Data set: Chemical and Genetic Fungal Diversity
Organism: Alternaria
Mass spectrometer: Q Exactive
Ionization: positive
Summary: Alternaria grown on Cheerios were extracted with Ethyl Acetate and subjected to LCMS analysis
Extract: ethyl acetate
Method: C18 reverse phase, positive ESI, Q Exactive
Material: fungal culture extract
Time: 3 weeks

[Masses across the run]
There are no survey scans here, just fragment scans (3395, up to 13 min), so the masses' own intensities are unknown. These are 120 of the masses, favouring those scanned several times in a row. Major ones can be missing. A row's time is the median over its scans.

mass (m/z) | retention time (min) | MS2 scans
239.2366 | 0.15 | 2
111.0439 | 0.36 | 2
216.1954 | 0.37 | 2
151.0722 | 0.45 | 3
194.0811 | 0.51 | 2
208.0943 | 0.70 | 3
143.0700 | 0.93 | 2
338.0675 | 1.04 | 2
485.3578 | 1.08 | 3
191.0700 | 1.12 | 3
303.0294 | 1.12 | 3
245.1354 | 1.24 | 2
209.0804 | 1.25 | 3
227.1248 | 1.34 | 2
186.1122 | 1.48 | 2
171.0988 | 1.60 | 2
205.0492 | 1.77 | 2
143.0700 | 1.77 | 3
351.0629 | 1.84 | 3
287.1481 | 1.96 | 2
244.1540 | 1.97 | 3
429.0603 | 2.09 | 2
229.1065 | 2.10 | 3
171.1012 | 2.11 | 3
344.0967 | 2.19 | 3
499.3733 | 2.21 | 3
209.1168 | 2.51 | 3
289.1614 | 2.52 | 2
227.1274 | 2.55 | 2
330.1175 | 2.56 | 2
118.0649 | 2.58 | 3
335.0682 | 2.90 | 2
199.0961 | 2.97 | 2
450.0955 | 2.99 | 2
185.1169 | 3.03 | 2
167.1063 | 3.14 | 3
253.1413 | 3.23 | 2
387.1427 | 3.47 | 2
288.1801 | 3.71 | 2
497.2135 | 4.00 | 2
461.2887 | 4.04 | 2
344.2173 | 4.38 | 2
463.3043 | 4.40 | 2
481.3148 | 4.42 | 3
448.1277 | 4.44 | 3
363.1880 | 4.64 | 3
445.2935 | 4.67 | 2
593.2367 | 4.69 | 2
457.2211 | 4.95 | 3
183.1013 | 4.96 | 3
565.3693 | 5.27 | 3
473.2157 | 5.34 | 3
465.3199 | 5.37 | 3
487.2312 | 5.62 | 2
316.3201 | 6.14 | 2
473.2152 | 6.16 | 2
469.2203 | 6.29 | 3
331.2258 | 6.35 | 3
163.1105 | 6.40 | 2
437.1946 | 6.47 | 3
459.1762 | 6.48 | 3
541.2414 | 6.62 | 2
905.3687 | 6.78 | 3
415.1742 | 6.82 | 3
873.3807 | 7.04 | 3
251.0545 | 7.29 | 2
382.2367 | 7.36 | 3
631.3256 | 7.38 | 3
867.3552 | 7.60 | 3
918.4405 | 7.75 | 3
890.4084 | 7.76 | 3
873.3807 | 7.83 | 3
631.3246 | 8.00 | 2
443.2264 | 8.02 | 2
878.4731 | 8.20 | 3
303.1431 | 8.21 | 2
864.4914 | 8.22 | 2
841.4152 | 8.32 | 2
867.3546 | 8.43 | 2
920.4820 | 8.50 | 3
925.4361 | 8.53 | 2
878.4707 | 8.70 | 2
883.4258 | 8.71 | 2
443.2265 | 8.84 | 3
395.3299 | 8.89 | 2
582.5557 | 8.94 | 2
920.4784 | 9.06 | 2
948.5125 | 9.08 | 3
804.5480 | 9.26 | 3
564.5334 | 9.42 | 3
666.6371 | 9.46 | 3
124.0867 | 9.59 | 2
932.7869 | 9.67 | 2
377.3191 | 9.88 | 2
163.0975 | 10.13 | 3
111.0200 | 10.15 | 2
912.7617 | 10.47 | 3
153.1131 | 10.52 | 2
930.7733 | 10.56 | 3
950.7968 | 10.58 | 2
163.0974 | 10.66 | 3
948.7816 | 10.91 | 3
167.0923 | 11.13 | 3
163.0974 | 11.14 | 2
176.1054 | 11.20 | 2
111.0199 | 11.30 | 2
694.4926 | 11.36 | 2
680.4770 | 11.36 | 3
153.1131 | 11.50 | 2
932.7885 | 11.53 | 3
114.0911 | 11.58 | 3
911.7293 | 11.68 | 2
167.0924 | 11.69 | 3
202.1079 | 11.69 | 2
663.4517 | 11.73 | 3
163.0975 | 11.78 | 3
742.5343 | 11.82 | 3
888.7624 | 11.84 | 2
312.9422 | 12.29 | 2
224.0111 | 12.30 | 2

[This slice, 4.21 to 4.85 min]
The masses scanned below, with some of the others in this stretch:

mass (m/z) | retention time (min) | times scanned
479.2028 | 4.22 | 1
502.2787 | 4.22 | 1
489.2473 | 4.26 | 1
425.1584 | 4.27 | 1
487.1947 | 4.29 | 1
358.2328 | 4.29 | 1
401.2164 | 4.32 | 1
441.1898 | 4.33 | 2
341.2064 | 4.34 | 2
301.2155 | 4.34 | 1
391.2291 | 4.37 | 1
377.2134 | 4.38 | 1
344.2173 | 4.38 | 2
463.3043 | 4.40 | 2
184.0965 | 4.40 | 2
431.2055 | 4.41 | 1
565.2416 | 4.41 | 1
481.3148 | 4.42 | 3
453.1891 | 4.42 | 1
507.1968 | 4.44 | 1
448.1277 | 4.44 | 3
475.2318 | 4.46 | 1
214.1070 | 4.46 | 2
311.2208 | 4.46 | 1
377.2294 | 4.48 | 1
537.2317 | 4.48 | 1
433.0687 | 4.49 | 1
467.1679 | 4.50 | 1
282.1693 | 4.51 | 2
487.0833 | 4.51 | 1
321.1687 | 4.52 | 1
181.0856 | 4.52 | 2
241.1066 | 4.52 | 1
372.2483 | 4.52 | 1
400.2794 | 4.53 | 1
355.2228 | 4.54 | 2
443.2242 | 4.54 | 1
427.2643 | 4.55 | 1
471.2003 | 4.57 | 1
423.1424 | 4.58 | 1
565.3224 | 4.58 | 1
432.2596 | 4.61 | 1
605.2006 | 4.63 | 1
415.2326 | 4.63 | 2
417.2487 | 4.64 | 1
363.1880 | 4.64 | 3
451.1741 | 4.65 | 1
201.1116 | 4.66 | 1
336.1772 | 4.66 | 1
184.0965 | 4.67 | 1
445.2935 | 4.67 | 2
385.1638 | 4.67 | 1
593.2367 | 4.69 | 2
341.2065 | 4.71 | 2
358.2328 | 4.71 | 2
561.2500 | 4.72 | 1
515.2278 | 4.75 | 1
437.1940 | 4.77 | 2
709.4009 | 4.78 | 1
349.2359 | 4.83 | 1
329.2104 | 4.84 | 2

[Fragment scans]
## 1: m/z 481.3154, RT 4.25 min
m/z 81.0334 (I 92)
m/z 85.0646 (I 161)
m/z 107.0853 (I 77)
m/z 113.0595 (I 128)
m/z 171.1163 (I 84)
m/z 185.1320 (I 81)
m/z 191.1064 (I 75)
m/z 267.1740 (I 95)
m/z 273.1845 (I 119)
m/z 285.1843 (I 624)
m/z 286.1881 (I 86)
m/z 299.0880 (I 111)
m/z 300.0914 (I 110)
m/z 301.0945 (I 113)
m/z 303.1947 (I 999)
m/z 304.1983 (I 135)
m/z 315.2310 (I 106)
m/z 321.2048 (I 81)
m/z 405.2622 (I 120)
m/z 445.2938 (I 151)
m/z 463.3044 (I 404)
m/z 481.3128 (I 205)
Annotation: Ion C27H45O7+, likely [M+H]+ of C27H44O7; structure open.
Fragment ions:
  81.0334: C5H5O+
  85.0646: C5H9O+
  107.0853: C8H11+
  113.0595: C6H9O2+
  171.1163: C13H15+
  185.1320: C14H17+
  191.1064: C12H15O2+
  273.1845: C18H25O2+
  303.1947: C19H27O3+
  315.2310: C21H31O2+
  321.2048: C19H29O4+
  405.2622: C24H37O5+ (loss of C3H8O2)
  445.2938: C27H41O5+ (loss of 2 H2O)
  463.3044: C27H43O6+ (loss of H2O)
  481.3128: C27H45O7+ precursor

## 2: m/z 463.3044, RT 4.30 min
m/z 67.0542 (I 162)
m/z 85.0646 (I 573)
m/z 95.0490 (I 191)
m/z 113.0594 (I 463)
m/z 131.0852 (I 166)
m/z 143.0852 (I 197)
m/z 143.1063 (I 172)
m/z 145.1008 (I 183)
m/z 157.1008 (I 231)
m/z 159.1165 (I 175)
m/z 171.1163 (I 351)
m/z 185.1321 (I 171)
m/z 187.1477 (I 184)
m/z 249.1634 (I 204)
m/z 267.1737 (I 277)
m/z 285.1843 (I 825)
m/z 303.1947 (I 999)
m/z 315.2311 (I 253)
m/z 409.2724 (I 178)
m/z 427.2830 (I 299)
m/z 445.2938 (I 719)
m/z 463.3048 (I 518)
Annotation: Comes out with scan 1, and the two masses fit one molecule, C27H44O7, as [M+H]+ there and [M+H-H2O]+ here. That would make the ion C27H43O6+.
Fragment ions:
  67.0542: C5H7+
  85.0646: C5H9O+
  95.0490: C6H7O+
  113.0594: C6H9O2+
  131.0852: C10H11+
  143.0852: C11H11+
  143.1063: C8H15O2+
  145.1008: C11H13+
  157.1008: C12H13+
  159.1165: C12H15+
  171.1163: C13H15+
  185.1321: C14H17+
  187.1477: C14H19+
  249.1634: C19H21+
  285.1843: C19H25O2+
  303.1947: C19H27O3+
  315.2311: C21H31O2+
  409.2724: C27H37O3+ (loss of 3 H2O)
  427.2830: C27H39O4+ (loss of 2 H2O)
  445.2938: C27H41O5+ (loss of H2O)
  463.3048: C27H43O6+ precursor

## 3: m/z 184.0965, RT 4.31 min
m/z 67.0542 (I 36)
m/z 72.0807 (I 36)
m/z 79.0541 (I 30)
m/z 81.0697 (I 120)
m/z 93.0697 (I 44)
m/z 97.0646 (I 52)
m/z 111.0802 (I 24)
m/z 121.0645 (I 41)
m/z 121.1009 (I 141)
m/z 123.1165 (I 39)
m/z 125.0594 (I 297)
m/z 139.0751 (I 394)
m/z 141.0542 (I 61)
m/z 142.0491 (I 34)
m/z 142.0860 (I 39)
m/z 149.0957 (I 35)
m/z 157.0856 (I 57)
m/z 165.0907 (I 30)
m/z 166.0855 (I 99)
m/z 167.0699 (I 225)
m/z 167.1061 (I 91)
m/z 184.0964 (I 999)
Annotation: Ion C9H14NO3+, likely [M+H]+ of C9H13NO3; structure open.
Fragment ions:
  67.0542: C5H7+
  72.0807: C4H10N+
  79.0541: C6H7+
  81.0697: C6H9+
  93.0697: C7H9+ (loss of C2H5NO3)
  97.0646: C6H9O+ (loss of C3H5NO2)
  111.0802: C7H11O+ (loss of C2H3NO2)
  121.0645: C8H9O+ (loss of CH5NO2)
  125.0594: C7H9O2+ (loss of C2H5NO)
  139.0751: C8H11O2+ (loss of CH3NO)
  141.0542: C7H9O3+ (loss of C2H5N)
  142.0491: C6H8NO3+ (loss of C3H6)
  142.0860: C7H12NO2+ (loss of C2H2O)
  157.0856: C8H13O3+ (loss of HCN)
  166.0855: C9H12NO2+ (loss of H2O)
  167.0699: C9H11O3+ (loss of NH3)
  184.0964: C9H14NO3+ precursor
Ranked candidates for C9H13NO3 [M+H]+:
  3-Aipta, CC(=O)C1=C(O)C(C(C)C)NC1=O 0.20
  not listed 0.80

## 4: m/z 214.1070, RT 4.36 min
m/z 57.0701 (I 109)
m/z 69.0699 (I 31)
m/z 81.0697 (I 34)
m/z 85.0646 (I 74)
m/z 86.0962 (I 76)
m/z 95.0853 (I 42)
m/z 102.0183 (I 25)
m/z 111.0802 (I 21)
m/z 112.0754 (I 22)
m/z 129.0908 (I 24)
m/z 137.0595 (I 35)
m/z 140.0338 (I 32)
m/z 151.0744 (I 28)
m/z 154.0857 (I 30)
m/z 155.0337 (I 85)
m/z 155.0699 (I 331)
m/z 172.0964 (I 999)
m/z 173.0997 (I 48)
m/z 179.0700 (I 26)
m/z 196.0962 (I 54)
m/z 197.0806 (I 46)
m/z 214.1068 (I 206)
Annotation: Composition C10H16NO4+; not identified further.
Fragment ions:
  57.0701: C4H9+
  85.0646: C5H9O+
  86.0962: C5H12N+
  95.0853: C7H11+
  155.0337: C7H7O4+ (loss of C3H9N)
  155.0699: C8H11O3+ (loss of C2H5NO)
  172.0964: C8H14NO3+ (loss of C2H2O)
  196.0962: C10H14NO3+ (loss of H2O)
  197.0806: C10H13O4+ (loss of NH3)
  214.1068: C10H16NO4+ precursor

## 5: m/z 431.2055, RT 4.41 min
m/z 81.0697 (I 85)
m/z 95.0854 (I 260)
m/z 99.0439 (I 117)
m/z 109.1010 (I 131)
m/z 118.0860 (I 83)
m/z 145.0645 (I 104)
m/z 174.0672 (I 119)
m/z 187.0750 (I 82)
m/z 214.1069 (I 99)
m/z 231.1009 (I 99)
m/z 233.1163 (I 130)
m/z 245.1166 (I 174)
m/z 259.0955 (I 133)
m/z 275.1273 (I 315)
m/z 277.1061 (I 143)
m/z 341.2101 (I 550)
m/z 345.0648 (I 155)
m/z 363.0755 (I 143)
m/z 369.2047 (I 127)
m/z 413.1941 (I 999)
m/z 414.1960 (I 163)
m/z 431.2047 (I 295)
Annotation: Ion C24H31O7+, likely [M+H]+ of C24H30O7; structure open.
Fragment ions:
  81.0697: C6H9+
  95.0854: C7H11+
  99.0439: C5H7O2+
  109.1010: C8H13+
  145.0645: C10H9O+
  174.0672: C11H10O2+•
  187.0750: C12H11O2+
  231.1009: C14H15O3+
  233.1163: C14H17O3+
  245.1166: C15H17O3+
  259.0955: C15H15O4+
  275.1273: C16H19O4+
  277.1061: C15H17O5+
  341.2101: C22H29O3+ (loss of C2H2O4)
  369.2047: C23H29O4+ (loss of CH2O3)
  413.1941: C24H29O6+ (loss of H2O)
  431.2047: C24H31O7+ precursor

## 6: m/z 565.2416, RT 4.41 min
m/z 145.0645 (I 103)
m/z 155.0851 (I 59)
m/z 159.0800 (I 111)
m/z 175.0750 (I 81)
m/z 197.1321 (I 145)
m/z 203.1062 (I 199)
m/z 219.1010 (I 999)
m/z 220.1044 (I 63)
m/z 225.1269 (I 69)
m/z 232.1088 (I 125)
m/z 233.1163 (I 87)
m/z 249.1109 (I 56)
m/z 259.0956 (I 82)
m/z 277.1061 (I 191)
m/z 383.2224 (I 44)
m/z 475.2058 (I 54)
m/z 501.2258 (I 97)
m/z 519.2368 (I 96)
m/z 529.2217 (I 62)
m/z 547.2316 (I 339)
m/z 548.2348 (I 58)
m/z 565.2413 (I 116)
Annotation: Ion formula probably C32H37O9+.
Fragment ions:
  145.0645: C10H9O+
  155.0851: C12H11+
  159.0800: C11H11O+
  175.0750: C11H11O2+
  197.1321: C15H17+
  203.1062: C13H15O2+
  219.1010: C13H15O3+
  225.1269: C16H17O+
  232.1088: C14H16O3+•
  233.1163: C14H17O3+
  249.1109: C14H17O4+
  259.0956: C15H15O4+
  277.1061: C15H17O5+
  383.2224: C24H31O4+
  501.2258: C31H33O6+ (loss of CH2O2 + H2O)
  519.2368: C31H35O7+ (loss of CH2O2)
  529.2217: C32H33O7+ (loss of 2 H2O)
  547.2316: C32H35O8+ (loss of H2O)
  565.2413: C32H37O9+ precursor

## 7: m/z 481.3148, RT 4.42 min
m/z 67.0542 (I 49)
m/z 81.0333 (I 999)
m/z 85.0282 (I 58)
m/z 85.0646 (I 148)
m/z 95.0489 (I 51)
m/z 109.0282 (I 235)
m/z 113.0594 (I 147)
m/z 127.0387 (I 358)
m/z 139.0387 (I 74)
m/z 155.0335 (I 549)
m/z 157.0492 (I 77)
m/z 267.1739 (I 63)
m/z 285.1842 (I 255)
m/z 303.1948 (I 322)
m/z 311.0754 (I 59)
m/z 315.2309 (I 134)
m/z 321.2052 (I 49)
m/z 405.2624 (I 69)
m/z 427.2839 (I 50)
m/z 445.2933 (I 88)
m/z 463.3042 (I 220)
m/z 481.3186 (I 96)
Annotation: Composition C27H45O7+; not identified further.
Fragment ions:
  67.0542: C5H7+
  81.0333: C5H5O+
  85.0282: C4H5O2+
  85.0646: C5H9O+
  95.0489: C6H7O+
  109.0282: C6H5O2+
  113.0594: C6H9O2+
  127.0387: C6H7O3+
  139.0387: C7H7O3+
  155.0335: C7H7O4+
  157.0492: C7H9O4+
  303.1948: C19H27O3+
  315.2309: C21H31O2+
  321.2052: C19H29O4+
  405.2624: C24H37O5+ (loss of C3H8O2)
  427.2839: C27H39O4+ (loss of 3 H2O)
  445.2933: C27H41O5+ (loss of 2 H2O)
  463.3042: C27H43O6+ (loss of H2O)
  481.3186: C27H45O7+ precursor

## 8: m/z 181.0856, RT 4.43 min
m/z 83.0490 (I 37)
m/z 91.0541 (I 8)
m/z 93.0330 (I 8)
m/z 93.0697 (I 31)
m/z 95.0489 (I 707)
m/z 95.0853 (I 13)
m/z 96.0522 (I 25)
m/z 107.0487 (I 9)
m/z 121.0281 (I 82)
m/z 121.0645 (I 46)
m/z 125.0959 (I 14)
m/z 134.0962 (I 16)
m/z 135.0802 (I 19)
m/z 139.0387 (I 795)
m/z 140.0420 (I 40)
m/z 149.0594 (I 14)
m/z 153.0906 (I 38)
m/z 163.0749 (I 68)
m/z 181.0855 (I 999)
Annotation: Composition C10H13O3+; not identified further.
Fragment ions:
  83.0490: C5H7O+ (loss of C5H6O2)
  95.0489: C6H7O+ (loss of C4H6O2)
  121.0281: C7H5O2+ (loss of C3H8O)
  121.0645: C8H9O+ (loss of C2H4O2)
  139.0387: C7H7O3+ (loss of C3H6)
  153.0906: C9H13O2+ (loss of CO)
  163.0749: C10H11O2+ (loss of H2O)
  181.0855: C10H13O3+ precursor

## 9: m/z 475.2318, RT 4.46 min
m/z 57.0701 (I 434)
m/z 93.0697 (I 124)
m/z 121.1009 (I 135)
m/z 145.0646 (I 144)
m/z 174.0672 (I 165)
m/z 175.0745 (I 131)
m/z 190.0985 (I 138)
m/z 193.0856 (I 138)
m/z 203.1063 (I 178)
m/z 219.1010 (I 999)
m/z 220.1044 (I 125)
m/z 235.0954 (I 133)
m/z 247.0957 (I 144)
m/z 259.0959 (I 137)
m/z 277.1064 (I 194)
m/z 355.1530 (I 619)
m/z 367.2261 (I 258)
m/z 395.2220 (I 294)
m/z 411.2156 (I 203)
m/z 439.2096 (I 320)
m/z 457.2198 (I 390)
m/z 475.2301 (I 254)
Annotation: Ion formula probably C26H35O8+.
Fragment ions:
  57.0701: C4H9+
  93.0697: C7H9+
  145.0646: C10H9O+
  174.0672: C11H10O2+•
  175.0745: C11H11O2+
  190.0985: C12H14O2+•
  193.0856: C11H13O3+
  203.1063: C13H15O2+
  219.1010: C13H15O3+
  235.0954: C13H15O4+
  247.0957: C14H15O4+
  259.0959: C15H15O4+
  277.1064: C15H17O5+
  355.1530: C21H23O5+
  367.2261: C24H31O3+
  395.2220: C25H31O4+ (loss of CH4O4)
  411.2156: C25H31O5+ (loss of CH2O2 + H2O)
  439.2096: C26H31O6+ (loss of 2 H2O)
  457.2198: C26H33O7+ (loss of H2O)
  475.2301: C26H35O8+ precursor

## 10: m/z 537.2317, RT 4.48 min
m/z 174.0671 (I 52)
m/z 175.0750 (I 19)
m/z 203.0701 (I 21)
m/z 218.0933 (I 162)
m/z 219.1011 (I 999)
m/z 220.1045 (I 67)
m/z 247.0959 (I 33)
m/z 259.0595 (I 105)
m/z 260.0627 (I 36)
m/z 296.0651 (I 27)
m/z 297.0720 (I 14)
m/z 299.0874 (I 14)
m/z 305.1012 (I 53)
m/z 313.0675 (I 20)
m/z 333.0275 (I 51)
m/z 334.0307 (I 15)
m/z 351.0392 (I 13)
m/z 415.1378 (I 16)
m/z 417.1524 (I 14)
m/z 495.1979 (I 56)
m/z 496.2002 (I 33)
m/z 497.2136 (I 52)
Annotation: Ion C27H37O11+, likely [M+H]+ of C27H36O11; structure open.
Fragment ions:
  218.0933: C13H14O3+•
  219.1011: C13H15O3+
  259.0595: C14H11O5+
  305.1012: C16H17O6+
Ranked candidates for C27H36O11 [M+H]+:
  COc1cc2c(cc1O)C(c1cc(OC)c(O)c(OC)c1)C(COC1OC(C)C(O)C(O)C1O)C(CO)C2 0.14
  not listed 0.86

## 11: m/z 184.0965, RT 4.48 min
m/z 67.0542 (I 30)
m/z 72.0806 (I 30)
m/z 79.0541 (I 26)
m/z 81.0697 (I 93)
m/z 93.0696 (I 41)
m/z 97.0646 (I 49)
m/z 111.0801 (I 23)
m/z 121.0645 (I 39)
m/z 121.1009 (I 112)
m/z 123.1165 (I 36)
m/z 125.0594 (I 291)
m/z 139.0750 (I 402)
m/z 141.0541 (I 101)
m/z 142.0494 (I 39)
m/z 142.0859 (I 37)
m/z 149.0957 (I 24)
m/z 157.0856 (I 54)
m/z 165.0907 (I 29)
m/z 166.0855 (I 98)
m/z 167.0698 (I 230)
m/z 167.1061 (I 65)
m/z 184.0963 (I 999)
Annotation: Ion C9H14NO3+, likely [M+H]+ of C9H13NO3; structure open.
Fragment ions:
  67.0542: C5H7+
  72.0806: C4H10N+
  79.0541: C6H7+
  81.0697: C6H9+
  93.0696: C7H9+ (loss of C2H5NO3)
  97.0646: C6H9O+ (loss of C3H5NO2)
  111.0801: C7H11O+ (loss of C2H3NO2)
  121.0645: C8H9O+ (loss of CH5NO2)
  125.0594: C7H9O2+ (loss of C2H5NO)
  139.0750: C8H11O2+ (loss of CH3NO)
  141.0541: C7H9O3+ (loss of C2H5N)
  142.0494: C6H8NO3+ (loss of C3H6)
  142.0859: C7H12NO2+ (loss of C2H2O)
  157.0856: C8H13O3+ (loss of HCN)
  166.0855: C9H12NO2+ (loss of H2O)
  167.0698: C9H11O3+ (loss of NH3)
  184.0963: C9H14NO3+ precursor
Ranked candidates for C9H13NO3 [M+H]+:
  3-Aipta, CC(=O)C1=C(O)C(C(C)C)NC1=O 0.20
  not listed 0.80

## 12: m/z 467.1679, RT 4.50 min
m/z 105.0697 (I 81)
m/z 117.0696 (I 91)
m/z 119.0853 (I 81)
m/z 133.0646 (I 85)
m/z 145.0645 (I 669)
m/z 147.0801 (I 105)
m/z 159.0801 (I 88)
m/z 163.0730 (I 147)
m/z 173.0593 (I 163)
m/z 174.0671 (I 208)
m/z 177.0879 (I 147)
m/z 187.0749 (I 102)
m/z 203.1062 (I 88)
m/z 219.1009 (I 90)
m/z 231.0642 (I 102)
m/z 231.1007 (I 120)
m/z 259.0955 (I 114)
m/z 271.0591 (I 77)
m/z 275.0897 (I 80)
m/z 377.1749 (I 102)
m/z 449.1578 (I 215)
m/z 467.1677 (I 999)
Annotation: Composition C26H27O8+; not identified further.
Fragment ions:
  105.0697: C8H9+
  117.0696: C9H9+
  119.0853: C9H11+
  133.0646: C9H9O+
  145.0645: C10H9O+
  147.0801: C10H11O+
  159.0801: C11H11O+
  173.0593: C11H9O2+
  174.0671: C11H10O2+•
  187.0749: C12H11O2+
  203.1062: C13H15O2+
  219.1009: C13H15O3+
  231.0642: C13H11O4+
  231.1007: C14H15O3+
  259.0955: C15H15O4+
  271.0591: C15H11O5+
  377.1749: C24H25O4+ (loss of C2H2O4)
  449.1578: C26H25O7+ (loss of H2O)
  467.1677: C26H27O8+ precursor

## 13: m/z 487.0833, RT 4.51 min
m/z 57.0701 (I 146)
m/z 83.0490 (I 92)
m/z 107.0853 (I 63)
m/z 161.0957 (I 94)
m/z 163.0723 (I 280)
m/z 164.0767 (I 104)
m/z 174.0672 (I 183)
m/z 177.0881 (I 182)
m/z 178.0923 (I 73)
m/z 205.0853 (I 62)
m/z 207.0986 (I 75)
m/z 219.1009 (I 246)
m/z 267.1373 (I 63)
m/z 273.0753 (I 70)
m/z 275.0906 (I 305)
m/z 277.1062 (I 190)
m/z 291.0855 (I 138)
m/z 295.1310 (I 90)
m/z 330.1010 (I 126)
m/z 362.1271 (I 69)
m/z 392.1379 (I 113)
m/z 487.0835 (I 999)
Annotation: Ion formula probably C21H20NaO12+. A better scan would help confirm this.
Fragment ions:
  57.0701: C4H9+
  83.0490: C5H7O+
  107.0853: C8H11+
  161.0957: C11H13O+
  163.0723: C8H12NaO2+
  174.0672: C11H10O2+•
  177.0881: C9H14NaO2+
  205.0853: C12H13O3+
  219.1009: C13H15O3+
  273.0753: C15H13O5+
  275.0906: C15H15O5+
  277.1062: C15H17O5+
  291.0855: C15H15O6+
  487.0835: C21H20NaO12+ precursor

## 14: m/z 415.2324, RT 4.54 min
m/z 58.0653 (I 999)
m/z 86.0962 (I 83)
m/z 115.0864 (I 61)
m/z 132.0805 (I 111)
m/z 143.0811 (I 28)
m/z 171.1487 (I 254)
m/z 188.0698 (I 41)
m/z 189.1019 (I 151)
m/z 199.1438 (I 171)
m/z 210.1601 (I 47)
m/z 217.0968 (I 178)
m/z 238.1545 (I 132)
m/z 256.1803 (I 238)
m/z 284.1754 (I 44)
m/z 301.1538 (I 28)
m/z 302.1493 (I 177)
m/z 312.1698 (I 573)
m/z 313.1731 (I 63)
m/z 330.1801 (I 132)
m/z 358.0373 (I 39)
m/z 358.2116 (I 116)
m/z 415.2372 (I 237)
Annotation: Tentoxin, C22H30N4O4, [M+H]+, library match (level 2). SMILES N1C(=O)C(C)N(C)C(=O)CNC(=O)C(=Cc2ccccc2)N(C)C(=O)C1CC(C)C A positional isomer or stereoisomer could give the same spectrum.
Fragment ions:
  58.0653: C3H8N+
  86.0962: C5H12N+
  115.0864: C5H11N2O+
  132.0805: C9H10N+
  143.0811: C6H11N2O2+
  171.1487: C9H19N2O+
  188.0698: C11H10NO2+
  189.1019: C11H13N2O+
  199.1438: C10H19N2O2+
  210.1601: C11H20N3O+
  217.0968: C12H13N2O2+
  238.1545: C12H20N3O2+
  256.1803: C16H22N3+
  284.1754: C17H22N3O+
  301.1538: C17H21N2O3+
  302.1493: C16H20N3O3+
  312.1698: C18H22N3O2+
  330.1801: C18H24N3O3+ (loss of C4H7NO)
  358.2116: C20H28N3O3+ (loss of C2H3NO)
  415.2372: C22H31N4O4+ precursor

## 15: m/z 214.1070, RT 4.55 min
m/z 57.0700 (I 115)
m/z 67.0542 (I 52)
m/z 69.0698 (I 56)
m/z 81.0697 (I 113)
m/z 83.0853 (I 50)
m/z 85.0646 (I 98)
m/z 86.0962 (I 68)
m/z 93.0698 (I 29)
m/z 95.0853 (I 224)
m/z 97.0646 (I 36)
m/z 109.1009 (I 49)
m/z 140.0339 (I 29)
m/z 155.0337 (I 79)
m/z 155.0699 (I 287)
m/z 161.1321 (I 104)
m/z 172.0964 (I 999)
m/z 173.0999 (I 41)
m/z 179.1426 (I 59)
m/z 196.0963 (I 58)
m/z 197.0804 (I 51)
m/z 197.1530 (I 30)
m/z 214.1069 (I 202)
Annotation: Composition C10H16NO4+; not identified further.
Fragment ions:
  57.0700: C4H9+
  67.0542: C5H7+
  69.0698: C5H9+
  81.0697: C6H9+
  83.0853: C6H11+
  85.0646: C5H9O+
  86.0962: C5H12N+
  95.0853: C7H11+
  109.1009: C8H13+
  155.0337: C7H7O4+ (loss of C3H9N)
  155.0699: C8H11O3+ (loss of C2H5NO)
  172.0964: C8H14NO3+ (loss of C2H2O)
  196.0963: C10H14NO3+ (loss of H2O)
  197.0804: C10H13O4+ (loss of NH3)
  214.1069: C10H16NO4+ precursor

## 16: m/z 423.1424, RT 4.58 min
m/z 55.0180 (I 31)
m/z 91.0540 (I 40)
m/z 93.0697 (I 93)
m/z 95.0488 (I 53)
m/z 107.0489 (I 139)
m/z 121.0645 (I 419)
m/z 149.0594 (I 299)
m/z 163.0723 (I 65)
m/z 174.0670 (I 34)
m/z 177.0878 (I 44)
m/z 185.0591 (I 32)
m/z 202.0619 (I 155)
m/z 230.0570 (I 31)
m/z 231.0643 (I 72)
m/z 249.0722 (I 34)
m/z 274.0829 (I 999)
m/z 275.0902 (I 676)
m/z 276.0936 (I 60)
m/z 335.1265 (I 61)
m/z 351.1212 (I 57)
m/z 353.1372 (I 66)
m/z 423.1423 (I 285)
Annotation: Level 4: C24H23O7+.
Fragment ions:
  91.0540: C7H7+
  93.0697: C7H9+
  95.0488: C6H7O+
  107.0489: C7H7O+
  121.0645: C8H9O+
  149.0594: C9H9O2+
  202.0619: C12H10O3+•
  231.0643: C13H11O4+
  274.0829: C15H14O5+•
  275.0902: C15H15O5+
  335.1265: C21H19O4+ (loss of C3H4O3)
  351.1212: C21H19O5+ (loss of C3H4O2)
  353.1372: C21H21O5+ (loss of C3H2O2)
  423.1423: C24H23O7+ precursor

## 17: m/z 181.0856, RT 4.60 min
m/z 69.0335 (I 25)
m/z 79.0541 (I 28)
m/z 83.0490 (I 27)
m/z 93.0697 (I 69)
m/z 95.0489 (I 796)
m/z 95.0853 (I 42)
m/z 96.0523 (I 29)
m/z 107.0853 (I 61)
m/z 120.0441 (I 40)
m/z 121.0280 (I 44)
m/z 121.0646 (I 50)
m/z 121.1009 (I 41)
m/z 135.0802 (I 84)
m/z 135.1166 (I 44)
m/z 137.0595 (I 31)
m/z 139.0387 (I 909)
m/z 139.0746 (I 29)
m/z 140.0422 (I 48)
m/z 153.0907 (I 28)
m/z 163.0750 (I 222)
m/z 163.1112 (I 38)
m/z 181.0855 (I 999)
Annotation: Composition C10H13O3+; not identified further. Likely class: Benzene and substituted derivatives.
Fragment ions:
  93.0697: C7H9+ (loss of C3H4O3)
  95.0489: C6H7O+ (loss of C4H6O2)
  95.0853: C7H11+ (loss of C3H2O3)
  107.0853: C8H11+ (loss of C2H2O3)
  121.0280: C7H5O2+ (loss of C3H8O)
  121.0646: C8H9O+ (loss of C2H4O2)
  135.0802: C9H11O+ (loss of CH2O2)
  139.0387: C7H7O3+ (loss of C3H6)
  163.0750: C10H11O2+ (loss of H2O)
  181.0855: C10H13O3+ precursor

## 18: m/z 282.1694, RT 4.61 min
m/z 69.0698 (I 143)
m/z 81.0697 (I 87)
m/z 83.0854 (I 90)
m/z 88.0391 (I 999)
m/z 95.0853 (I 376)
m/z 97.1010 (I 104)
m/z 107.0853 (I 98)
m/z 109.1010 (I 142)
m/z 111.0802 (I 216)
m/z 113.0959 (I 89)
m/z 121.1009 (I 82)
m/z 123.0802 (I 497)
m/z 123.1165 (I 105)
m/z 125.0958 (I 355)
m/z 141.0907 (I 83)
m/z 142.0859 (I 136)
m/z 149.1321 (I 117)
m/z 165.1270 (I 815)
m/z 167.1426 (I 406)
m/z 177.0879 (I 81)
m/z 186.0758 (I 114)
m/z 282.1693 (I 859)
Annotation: Composition C15H24NO4+; not identified further. Likely class: Carboxylic acids and derivatives.
Fragment ions:
  69.0698: C5H9+
  81.0697: C6H9+
  83.0854: C6H11+
  88.0391: C3H6NO2+
  95.0853: C7H11+
  97.1010: C7H13+
  107.0853: C8H11+
  109.1010: C8H13+
  111.0802: C7H11O+
  113.0959: C7H13O+
  123.0802: C8H11O+
  123.1165: C9H15+
  125.0958: C8H13O+
  141.0907: C8H13O2+
  142.0859: C7H12NO2+
  149.1321: C11H17+
  165.1270: C11H17O+
  167.1426: C11H19O+
  186.0758: C8H12NO4+ (loss of C7H12)
  282.1693: C15H24NO4+ precursor

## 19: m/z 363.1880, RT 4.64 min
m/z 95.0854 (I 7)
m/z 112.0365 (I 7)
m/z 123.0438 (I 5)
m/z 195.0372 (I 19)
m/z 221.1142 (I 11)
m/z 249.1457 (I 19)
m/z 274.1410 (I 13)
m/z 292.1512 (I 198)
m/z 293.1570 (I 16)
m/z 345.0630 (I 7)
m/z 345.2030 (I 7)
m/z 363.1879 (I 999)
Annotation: Ion C17H28N2NaO5+, likely [M+Na]+ of C17H28N2O5; structure open.
Fragment ions:
  195.0372: C6H8N2NaO4+
  221.1142: C11H18NaO3+
  249.1457: C13H22NaO3+
  274.1410: C14H21NNaO3+ (loss of C3H7NO2)
  292.1512: C14H23NNaO4+ (loss of C3H5NO)
  363.1879: C17H28N2NaO5+ precursor
Ranked candidates for C17H28N2O5 [M+Na]+:
  CCCCCCC=CC=C(CCCC(=O)NC(C)C(=O)O)[N+](=O)[O-] (in silico) 0.14
  CC(NC(=O)C(N)CC(=O)OC1C2(C)CCC(C2)C1(C)C)C(=O)O 0.03
  not listed 0.83

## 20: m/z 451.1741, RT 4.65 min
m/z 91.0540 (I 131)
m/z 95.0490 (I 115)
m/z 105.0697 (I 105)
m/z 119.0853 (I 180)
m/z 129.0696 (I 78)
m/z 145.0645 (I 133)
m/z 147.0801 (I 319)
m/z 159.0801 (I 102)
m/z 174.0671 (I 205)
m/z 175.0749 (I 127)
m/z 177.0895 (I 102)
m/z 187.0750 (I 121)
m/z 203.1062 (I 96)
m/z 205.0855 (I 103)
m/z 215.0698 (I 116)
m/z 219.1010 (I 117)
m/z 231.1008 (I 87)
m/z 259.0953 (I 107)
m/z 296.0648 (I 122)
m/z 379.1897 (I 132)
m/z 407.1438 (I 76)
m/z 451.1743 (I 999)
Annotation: Ion formula probably C26H27O7+.
Fragment ions:
  91.0540: C7H7+
  95.0490: C6H7O+
  105.0697: C8H9+
  119.0853: C9H11+
  129.0696: C10H9+
  145.0645: C10H9O+
  147.0801: C10H11O+
  159.0801: C11H11O+
  174.0671: C11H10O2+•
  175.0749: C11H11O2+
  187.0750: C12H11O2+
  203.1062: C13H15O2+
  205.0855: C12H13O3+
  215.0698: C13H11O3+
  219.1010: C13H15O3+
  231.1008: C14H15O3+
  259.0953: C15H15O4+
  379.1897: C24H27O4+ (loss of C2O3)
  451.1743: C26H27O7+ precursor

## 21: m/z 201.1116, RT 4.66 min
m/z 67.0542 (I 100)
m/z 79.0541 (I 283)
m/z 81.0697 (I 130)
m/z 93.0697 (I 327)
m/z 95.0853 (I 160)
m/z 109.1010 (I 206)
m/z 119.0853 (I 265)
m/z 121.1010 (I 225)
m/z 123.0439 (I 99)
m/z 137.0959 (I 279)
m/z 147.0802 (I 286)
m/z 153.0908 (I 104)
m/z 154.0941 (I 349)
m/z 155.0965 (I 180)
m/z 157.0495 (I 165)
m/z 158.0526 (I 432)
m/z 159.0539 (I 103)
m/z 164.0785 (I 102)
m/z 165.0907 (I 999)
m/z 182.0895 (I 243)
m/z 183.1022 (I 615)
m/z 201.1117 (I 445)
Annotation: Ion C10H17O4+, likely [M+H]+ of C10H16O4; structure open.
Fragment ions:
  67.0542: C5H7+
  79.0541: C6H7+
  81.0697: C6H9+
  93.0697: C7H9+
  95.0853: C7H11+
  109.1010: C8H13+ (loss of C2H4O4)
  119.0853: C9H11+
  123.0439: C7H7O2+
  137.0959: C9H13O+ (loss of CH2O2 + H2O)
  147.0802: C10H11O+ (loss of 3 H2O)
  153.0908: C9H13O2+ (loss of CH4O2)
  157.0495: C7H9O4+ (loss of C3H8)
  165.0907: C10H13O2+ (loss of 2 H2O)
  183.1022: C10H15O3+ (loss of H2O)
  201.1117: C10H17O4+ precursor

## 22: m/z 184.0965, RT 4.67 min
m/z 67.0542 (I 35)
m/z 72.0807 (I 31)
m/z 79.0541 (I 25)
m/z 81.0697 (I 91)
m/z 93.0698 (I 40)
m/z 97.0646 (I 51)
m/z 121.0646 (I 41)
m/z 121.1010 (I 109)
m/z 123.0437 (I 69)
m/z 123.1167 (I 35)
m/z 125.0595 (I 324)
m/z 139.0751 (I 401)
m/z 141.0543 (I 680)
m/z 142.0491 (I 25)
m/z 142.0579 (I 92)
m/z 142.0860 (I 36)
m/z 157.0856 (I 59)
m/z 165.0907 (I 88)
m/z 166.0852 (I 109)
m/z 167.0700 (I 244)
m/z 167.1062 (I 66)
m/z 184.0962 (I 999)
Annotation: Ion C9H14NO3+, likely [M+H]+ of C9H13NO3; structure open.
Fragment ions:
  67.0542: C5H7+
  72.0807: C4H10N+
  81.0697: C6H9+
  93.0698: C7H9+ (loss of C2H5NO3)
  97.0646: C6H9O+ (loss of C3H5NO2)
  121.0646: C8H9O+ (loss of CH5NO2)
  123.0437: C7H7O2+ (loss of C2H7NO)
  125.0595: C7H9O2+ (loss of C2H5NO)
  139.0751: C8H11O2+ (loss of CH3NO)
  141.0543: C7H9O3+ (loss of C2H5N)
  142.0860: C7H12NO2+ (loss of C2H2O)
  157.0856: C8H13O3+ (loss of HCN)
  166.0852: C9H12NO2+ (loss of H2O)
  167.0700: C9H11O3+ (loss of NH3)
  184.0962: C9H14NO3+ precursor
Ranked candidates for C9H13NO3 [M+H]+:
  3-Aipta, CC(=O)C1=C(O)C(C(C)C)NC1=O 0.20
  not listed 0.80

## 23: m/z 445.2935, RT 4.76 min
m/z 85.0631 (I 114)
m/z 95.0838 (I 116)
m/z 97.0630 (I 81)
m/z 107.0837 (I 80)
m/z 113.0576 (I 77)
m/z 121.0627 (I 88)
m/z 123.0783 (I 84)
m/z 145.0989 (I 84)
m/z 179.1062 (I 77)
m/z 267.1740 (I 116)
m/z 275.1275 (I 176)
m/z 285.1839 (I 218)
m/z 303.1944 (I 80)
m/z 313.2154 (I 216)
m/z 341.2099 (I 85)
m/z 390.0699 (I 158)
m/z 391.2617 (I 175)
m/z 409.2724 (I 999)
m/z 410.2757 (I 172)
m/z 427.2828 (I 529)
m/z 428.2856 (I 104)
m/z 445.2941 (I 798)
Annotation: Ion C27H41O5+, likely [M+H]+ of C27H40O5; structure open.
Fragment ions:
  179.1062: C11H15O2+
  267.1740: C19H23O+
  275.1275: C16H19O4+
  285.1839: C19H25O2+
  303.1944: C19H27O3+
  313.2154: C21H29O2+
  341.2099: C22H29O3+
  391.2617: C27H35O2+ (loss of 3 H2O)
  409.2724: C27H37O3+ (loss of 2 H2O)
  427.2828: C27H39O4+ (loss of H2O)
  445.2941: C27H41O5+ precursor

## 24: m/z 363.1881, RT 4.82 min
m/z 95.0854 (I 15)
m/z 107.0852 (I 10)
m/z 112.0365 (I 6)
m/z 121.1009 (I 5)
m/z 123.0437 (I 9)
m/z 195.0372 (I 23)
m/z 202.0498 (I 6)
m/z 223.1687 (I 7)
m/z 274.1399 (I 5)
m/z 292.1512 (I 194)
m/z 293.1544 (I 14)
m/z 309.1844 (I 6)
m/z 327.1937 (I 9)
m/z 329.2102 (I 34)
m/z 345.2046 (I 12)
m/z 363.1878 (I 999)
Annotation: Ion C17H28N2NaO5+, likely [M+Na]+ of C17H28N2O5; structure open.
Fragment ions:
  95.0854: C7H11+
  107.0852: C8H11+
  123.0437: C7H7O2+
  195.0372: C6H8N2NaO4+
  292.1512: C14H23NNaO4+ (loss of C3H5NO)
  363.1878: C17H28N2NaO5+ precursor
Ranked candidates for C17H28N2O5 [M+Na]+:
  CCCCCCC=CC=C(CCCC(=O)NC(C)C(=O)O)[N+](=O)[O-] (in silico) 0.14
  CC(NC(=O)C(N)CC(=O)OC1C2(C)CCC(C2)C1(C)C)C(=O)O 0.03
  not listed 0.83

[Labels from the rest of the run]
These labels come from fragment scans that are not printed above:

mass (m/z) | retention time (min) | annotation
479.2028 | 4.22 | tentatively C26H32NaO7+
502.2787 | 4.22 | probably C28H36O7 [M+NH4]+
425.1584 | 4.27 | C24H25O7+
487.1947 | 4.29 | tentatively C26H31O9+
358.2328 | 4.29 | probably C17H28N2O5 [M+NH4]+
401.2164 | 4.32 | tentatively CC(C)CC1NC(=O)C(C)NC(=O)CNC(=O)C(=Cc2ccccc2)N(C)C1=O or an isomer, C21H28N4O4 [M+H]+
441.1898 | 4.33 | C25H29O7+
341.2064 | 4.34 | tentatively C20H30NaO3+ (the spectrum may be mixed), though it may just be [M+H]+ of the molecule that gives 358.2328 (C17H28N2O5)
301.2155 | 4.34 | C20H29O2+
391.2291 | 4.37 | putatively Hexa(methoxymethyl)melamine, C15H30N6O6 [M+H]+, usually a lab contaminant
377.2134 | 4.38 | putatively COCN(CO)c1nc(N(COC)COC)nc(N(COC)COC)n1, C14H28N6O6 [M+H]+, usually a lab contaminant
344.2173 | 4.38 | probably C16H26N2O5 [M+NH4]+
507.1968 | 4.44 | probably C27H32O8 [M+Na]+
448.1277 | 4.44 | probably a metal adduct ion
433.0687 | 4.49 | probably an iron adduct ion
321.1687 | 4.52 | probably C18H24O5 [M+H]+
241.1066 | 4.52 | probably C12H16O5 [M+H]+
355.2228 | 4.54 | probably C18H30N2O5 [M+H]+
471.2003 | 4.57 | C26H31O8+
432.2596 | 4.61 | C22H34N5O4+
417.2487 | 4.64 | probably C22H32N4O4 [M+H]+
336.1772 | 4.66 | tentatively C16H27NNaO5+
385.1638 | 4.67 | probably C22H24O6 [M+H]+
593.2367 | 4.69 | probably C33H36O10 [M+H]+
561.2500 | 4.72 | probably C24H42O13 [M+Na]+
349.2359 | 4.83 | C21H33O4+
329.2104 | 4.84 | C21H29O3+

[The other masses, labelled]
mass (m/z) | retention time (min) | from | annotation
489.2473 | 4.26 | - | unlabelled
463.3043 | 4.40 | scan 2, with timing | probably [M+H-H2O]+ of the molecule that gives 481.3148 (C27H44O7)
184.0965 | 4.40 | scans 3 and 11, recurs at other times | probably C9H13NO3 [M+H]+ (perhaps background, or a peak's tail)
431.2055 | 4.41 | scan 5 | probably C24H30O7 [M+H]+
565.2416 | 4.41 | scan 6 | tentatively C32H37O9+
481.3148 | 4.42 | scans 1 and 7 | probably C27H44O7 [M+H]+
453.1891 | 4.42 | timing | probably [M+Na]+ of the molecule that gives 431.2055 (C24H30O7)
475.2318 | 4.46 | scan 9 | tentatively C26H35O8+
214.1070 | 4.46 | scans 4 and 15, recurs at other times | C10H16NO4+ (perhaps background, or a peak's tail)
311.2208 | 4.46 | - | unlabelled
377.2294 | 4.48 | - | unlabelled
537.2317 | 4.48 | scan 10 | probably C27H36O11 [M+H]+
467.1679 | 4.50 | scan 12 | C26H27O8+
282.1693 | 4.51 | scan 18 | C15H24NO4+
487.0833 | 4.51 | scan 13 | tentatively C21H20NaO12+
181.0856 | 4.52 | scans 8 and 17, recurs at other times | C10H13O3+ (perhaps background, or a peak's tail)
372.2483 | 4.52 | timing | probably [M+NH4]+ of the molecule that gives 355.2228 (C18H30N2O5)
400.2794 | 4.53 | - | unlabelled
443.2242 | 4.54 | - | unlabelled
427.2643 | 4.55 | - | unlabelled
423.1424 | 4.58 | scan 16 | C24H23O7+
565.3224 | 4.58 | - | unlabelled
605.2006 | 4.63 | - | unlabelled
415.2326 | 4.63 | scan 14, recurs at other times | putatively Tentoxin or an isomer, C22H30N4O4 [M+H]+ (perhaps background, or a peak's tail)
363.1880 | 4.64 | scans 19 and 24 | probably C17H28N2O5 [M+Na]+
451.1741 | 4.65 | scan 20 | tentatively C26H27O7+
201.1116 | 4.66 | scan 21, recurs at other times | probably C10H16O4 [M+H]+ (perhaps background, or a peak's tail)
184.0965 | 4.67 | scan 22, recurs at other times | probably C9H13NO3 [M+H]+ (perhaps background, or a peak's tail)
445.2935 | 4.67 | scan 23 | probably C27H40O5 [M+H]+
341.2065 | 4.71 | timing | probably [M+H]+ of the molecule that gives 363.1880 (C17H28N2O5)
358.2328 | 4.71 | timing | probably [M+NH4]+ of the molecule that gives 363.1880 (C17H28N2O5)
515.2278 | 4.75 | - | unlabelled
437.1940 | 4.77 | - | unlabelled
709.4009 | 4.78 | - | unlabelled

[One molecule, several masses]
- At 4.41 min, 2 masses probably come from one molecule, C24H30O7: 431.2055 [M+H]+ and 453.1891 [M+Na]+.
- At 4.42 min, 2 masses probably come from one molecule, C27H44O7: 481.3148 [M+H]+ and 463.3043 [M+H-H2O]+.
- At 4.54 min, 2 masses probably come from one molecule, C18H30N2O5: 355.2228 [M+H]+ and 372.2483 [M+NH4]+.
- At 4.64 min, 3 masses probably come from one molecule, C17H28N2O5: 363.1880 [M+Na]+, 341.2065 [M+H]+ and 358.2328 [M+NH4]+.